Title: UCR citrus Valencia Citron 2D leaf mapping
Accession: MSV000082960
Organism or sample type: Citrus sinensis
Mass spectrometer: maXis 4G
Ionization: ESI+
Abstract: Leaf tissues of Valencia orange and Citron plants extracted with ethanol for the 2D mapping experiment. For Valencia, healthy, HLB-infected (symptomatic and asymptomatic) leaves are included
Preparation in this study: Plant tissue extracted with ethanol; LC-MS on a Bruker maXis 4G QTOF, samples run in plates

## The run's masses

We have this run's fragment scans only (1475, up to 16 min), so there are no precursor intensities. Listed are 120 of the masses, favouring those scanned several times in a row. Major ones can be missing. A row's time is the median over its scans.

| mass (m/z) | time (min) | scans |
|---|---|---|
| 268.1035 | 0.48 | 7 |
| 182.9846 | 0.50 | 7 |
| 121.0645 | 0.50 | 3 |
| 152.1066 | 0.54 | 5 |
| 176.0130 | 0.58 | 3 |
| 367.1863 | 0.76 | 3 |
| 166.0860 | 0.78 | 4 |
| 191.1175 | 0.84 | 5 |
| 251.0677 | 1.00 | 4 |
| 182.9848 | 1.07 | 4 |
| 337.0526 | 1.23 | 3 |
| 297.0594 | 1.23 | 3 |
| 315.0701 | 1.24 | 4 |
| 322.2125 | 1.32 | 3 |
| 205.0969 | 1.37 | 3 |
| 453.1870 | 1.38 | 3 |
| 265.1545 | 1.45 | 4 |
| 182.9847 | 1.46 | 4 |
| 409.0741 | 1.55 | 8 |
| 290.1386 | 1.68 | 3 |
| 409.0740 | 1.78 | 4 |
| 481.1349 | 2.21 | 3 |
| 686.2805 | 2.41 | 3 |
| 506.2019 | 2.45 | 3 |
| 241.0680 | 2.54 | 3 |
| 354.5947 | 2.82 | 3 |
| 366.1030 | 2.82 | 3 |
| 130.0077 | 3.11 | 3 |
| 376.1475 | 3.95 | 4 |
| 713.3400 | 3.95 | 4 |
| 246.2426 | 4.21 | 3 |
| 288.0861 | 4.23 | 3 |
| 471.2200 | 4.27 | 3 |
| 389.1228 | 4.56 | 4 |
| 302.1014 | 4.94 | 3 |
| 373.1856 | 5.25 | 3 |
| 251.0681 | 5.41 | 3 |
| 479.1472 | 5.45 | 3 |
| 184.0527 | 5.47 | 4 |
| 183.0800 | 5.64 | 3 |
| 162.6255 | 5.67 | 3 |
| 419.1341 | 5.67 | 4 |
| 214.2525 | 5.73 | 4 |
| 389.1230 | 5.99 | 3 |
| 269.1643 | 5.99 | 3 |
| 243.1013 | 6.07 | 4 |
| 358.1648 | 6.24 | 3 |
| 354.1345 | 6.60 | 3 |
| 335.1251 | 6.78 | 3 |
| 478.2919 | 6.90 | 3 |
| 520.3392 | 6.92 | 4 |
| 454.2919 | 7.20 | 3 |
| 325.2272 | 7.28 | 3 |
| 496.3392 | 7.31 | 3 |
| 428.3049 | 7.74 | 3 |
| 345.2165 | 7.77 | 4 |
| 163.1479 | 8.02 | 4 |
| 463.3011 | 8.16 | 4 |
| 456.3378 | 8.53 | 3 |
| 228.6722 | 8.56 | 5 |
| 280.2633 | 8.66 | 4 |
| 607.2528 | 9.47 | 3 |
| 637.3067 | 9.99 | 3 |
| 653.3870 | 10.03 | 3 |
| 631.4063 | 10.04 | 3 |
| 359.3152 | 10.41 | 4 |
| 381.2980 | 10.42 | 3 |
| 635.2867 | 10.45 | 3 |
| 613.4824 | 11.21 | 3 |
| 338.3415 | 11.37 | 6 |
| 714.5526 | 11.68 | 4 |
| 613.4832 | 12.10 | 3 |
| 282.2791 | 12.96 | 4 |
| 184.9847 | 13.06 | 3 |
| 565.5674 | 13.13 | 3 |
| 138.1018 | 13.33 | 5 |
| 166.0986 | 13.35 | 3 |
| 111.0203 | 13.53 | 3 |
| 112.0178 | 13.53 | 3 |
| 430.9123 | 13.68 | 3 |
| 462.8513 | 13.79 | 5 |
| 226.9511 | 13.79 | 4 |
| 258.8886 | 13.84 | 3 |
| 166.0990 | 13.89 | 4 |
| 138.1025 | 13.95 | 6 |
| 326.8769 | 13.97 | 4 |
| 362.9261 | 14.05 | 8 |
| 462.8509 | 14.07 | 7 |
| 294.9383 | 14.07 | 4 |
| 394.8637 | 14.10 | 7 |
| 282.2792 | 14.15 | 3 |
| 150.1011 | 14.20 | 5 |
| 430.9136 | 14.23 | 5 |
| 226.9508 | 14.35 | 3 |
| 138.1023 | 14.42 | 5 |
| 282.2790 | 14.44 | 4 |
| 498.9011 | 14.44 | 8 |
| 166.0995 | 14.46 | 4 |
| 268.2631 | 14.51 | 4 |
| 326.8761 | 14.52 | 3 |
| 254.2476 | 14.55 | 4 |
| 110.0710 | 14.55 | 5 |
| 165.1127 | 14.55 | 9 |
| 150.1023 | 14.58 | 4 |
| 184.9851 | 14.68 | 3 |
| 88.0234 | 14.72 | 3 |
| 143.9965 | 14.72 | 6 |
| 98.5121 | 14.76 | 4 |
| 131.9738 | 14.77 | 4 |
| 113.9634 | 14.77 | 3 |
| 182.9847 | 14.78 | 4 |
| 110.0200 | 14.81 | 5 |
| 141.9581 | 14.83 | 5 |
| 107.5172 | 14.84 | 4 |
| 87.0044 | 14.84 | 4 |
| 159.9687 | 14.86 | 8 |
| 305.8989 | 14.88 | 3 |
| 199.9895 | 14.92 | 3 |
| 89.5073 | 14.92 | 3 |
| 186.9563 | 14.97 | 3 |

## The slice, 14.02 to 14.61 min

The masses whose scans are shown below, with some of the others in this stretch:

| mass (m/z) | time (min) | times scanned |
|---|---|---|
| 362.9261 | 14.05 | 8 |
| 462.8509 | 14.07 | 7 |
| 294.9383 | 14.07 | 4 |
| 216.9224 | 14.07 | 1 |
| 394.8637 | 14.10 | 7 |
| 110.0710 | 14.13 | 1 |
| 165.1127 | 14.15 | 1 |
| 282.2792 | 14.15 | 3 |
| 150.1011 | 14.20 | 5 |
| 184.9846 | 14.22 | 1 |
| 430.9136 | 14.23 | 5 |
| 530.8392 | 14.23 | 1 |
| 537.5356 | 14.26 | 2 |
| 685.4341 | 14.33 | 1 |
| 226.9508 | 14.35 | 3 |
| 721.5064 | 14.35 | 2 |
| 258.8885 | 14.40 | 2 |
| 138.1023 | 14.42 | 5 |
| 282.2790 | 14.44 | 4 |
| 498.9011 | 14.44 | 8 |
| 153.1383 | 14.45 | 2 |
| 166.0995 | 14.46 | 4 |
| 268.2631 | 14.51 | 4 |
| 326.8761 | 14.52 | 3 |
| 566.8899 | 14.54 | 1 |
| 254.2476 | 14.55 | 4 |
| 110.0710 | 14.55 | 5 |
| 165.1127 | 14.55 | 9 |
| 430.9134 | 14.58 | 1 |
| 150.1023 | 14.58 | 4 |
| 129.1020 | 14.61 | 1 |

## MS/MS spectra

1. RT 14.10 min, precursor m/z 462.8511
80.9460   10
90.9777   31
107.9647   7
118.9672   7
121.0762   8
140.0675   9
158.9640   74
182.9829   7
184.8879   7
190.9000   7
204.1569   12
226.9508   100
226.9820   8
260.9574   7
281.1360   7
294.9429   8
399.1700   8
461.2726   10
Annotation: Reads as inorganic or metal-containing ion. A better scan would help confirm this. Estimated probability 0.75.

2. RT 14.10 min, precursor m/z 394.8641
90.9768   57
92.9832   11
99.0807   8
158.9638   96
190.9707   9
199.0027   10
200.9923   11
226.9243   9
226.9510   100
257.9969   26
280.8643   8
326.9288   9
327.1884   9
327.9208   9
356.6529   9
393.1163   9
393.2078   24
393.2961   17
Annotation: Reads as inorganic or metal-containing ion. Estimated probability 0.80.

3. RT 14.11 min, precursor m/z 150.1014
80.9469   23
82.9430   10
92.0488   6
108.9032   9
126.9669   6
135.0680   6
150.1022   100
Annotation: Tentative composition C8H12N3+. A better scan would help confirm this.

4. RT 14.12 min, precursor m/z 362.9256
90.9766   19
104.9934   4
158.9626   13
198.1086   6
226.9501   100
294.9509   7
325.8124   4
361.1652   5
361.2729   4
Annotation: Reads as salt cluster ion. Estimated probability 0.80.

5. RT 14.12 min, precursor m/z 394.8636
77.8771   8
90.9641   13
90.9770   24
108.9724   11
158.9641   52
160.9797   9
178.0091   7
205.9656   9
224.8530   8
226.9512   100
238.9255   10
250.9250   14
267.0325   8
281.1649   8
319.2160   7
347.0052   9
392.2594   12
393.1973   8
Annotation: Reads as inorganic or metal-containing ion. A better scan would help confirm this. Estimated probability 0.78.

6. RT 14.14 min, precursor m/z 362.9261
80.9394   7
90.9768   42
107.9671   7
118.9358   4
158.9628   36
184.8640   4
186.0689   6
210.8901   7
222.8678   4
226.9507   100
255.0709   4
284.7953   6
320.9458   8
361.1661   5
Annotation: Reads as salt cluster ion. Estimated probability 0.80.

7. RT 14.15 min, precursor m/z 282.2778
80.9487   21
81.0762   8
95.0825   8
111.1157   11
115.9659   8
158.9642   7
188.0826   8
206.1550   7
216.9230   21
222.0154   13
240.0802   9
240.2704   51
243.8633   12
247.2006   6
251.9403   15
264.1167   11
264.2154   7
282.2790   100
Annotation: Ion formula C18H36NO+; adduct and structure open. A better scan would help confirm this.

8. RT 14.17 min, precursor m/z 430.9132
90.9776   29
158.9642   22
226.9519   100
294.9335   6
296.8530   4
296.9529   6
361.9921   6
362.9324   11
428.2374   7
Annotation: Reads as salt cluster ion. Estimated probability 0.80.

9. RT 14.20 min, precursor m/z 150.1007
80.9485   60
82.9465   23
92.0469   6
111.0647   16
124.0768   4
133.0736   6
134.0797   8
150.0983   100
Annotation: Formula: undetermined. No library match.

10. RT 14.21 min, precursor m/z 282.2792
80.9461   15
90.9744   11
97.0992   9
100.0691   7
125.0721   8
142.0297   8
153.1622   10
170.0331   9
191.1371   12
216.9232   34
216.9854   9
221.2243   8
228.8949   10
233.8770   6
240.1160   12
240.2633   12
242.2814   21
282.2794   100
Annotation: Tentative composition C18H36NO+. A better scan would help confirm this. Some main peaks are unassigned, so the spectrum may be mixed.

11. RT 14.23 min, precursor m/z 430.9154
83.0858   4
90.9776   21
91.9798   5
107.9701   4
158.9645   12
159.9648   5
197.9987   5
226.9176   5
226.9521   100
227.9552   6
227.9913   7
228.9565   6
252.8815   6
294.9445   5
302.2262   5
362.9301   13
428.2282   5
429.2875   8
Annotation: Reads as salt cluster ion. Estimated probability 0.80.

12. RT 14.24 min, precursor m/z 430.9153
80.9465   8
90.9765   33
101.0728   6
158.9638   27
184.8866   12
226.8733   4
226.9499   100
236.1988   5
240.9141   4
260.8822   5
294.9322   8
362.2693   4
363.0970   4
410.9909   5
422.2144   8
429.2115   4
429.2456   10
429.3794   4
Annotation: Reads as salt cluster ion. Estimated probability 0.80.

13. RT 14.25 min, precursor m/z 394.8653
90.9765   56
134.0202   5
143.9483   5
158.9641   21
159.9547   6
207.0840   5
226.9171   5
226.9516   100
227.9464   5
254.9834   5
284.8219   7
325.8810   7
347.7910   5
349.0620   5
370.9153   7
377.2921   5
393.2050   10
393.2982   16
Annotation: Reads as inorganic or metal-containing ion. Estimated probability 0.80.

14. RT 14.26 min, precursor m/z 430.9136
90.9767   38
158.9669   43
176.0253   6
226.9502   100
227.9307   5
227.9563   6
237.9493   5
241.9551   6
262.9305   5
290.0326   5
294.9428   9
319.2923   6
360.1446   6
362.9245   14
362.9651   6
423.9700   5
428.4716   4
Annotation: Reads as salt cluster ion. Estimated probability 0.80.

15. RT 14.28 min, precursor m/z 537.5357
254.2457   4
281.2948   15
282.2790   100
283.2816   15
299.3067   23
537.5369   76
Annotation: Tentatively N-[2-(hexadecanoylamino)ethyl]hexadecanamide, CCCCCCCCCCCCCCCC(=O)NCCNC(=O)CCCCCCCCCCCCCCC or a related isomer (C34H68N2O2, [M+H]+). Estimated probability 0.68. Class: Fatty Acyls.
Peaks: 537.5369: C34H69N2O2+ (precursor); 299.3067: C18H39N2O+; 282.2790: C18H36NO+; 281.2948: C18H37N2+; 254.2457: C16H32NO+

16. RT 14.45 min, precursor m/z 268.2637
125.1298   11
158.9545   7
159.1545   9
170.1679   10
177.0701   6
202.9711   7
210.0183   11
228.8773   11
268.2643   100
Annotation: Tentative composition C17H34NO+. A better scan would help confirm this.

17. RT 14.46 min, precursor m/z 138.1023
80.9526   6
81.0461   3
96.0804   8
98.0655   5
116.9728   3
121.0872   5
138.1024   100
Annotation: Likely formula C7H11N3 ([M+H]+, ion C7H12N3+).

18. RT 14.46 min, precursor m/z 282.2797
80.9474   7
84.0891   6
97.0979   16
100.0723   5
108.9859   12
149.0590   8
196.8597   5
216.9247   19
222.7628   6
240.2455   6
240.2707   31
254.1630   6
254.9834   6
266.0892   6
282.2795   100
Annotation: Tentative composition C18H36NO+.

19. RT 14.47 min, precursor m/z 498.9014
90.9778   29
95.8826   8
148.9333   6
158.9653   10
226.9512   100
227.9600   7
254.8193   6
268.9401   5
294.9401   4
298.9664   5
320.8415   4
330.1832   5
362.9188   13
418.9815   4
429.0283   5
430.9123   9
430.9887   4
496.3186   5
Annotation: Reads as salt cluster ion. Estimated probability 0.80.

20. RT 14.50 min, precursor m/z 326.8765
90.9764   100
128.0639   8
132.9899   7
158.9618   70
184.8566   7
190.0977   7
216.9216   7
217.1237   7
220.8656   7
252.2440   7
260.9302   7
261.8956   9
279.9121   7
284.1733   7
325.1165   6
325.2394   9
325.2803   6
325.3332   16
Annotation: Reads as inorganic or metal-containing ion. A better scan would help confirm this. Estimated probability 0.77.

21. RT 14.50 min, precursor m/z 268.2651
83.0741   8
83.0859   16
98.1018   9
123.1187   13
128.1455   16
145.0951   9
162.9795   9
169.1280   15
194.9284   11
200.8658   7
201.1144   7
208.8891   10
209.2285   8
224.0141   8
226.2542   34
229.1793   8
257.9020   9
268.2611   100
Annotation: Tentative composition C17H34NO+. A better scan would help confirm this.

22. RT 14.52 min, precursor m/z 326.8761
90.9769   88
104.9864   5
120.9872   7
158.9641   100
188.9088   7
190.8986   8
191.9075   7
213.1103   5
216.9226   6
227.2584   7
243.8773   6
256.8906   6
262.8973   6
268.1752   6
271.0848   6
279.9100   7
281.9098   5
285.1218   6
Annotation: Reads as inorganic or metal-containing ion. A better scan would help confirm this. Estimated probability 0.77.

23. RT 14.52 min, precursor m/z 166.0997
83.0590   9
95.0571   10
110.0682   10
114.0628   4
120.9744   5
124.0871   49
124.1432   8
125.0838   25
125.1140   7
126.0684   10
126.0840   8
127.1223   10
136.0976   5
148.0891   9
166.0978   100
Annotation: Losses from the precursor: H2O to 148.0891. Formula: undetermined. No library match.

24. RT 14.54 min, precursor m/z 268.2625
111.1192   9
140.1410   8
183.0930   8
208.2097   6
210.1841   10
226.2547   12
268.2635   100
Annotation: Tentative composition C17H34NO+.

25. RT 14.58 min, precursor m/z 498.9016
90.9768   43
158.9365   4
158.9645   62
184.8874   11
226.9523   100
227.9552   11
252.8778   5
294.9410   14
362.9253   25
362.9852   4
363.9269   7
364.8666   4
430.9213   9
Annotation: Reads as salt cluster ion. Estimated probability 0.80.

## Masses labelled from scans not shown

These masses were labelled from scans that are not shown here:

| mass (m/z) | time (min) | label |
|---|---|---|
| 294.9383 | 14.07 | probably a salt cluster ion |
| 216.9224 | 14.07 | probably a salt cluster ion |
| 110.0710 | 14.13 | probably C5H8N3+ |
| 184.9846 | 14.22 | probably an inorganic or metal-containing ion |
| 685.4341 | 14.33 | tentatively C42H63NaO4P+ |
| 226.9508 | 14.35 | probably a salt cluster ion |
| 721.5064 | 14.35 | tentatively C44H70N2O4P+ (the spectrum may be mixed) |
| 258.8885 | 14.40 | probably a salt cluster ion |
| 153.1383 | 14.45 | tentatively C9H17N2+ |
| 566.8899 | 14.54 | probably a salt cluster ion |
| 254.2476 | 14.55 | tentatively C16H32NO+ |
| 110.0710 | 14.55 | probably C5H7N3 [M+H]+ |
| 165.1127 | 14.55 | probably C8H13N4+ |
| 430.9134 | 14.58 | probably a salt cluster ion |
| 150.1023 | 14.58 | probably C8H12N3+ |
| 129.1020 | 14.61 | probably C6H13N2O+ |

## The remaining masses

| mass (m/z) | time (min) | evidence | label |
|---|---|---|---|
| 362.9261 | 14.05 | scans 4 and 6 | probably a salt cluster ion |
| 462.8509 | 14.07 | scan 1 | probably an inorganic or metal-containing ion |
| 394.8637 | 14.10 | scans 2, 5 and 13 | probably an inorganic or metal-containing ion |
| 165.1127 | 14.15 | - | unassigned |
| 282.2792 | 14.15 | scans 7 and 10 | probably C18H36NO+ |
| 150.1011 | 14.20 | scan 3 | tentatively C8H12N3+ |
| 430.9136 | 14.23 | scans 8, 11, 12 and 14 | probably a salt cluster ion |
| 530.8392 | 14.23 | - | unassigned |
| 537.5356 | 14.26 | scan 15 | tentatively N-[2-(hexadecanoylamino)ethyl]hexadecanamide or an isomer, C34H68N2O2 [M+H]+, usually a lab contaminant |
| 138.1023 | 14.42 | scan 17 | probably C7H11N3 [M+H]+ |
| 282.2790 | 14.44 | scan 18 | tentatively C18H36NO+ |
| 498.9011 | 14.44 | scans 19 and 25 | probably a salt cluster ion |
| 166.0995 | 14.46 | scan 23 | unassigned |
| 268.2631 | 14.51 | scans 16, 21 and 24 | tentatively C17H34NO+ |
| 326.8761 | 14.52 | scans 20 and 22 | probably an inorganic or metal-containing ion |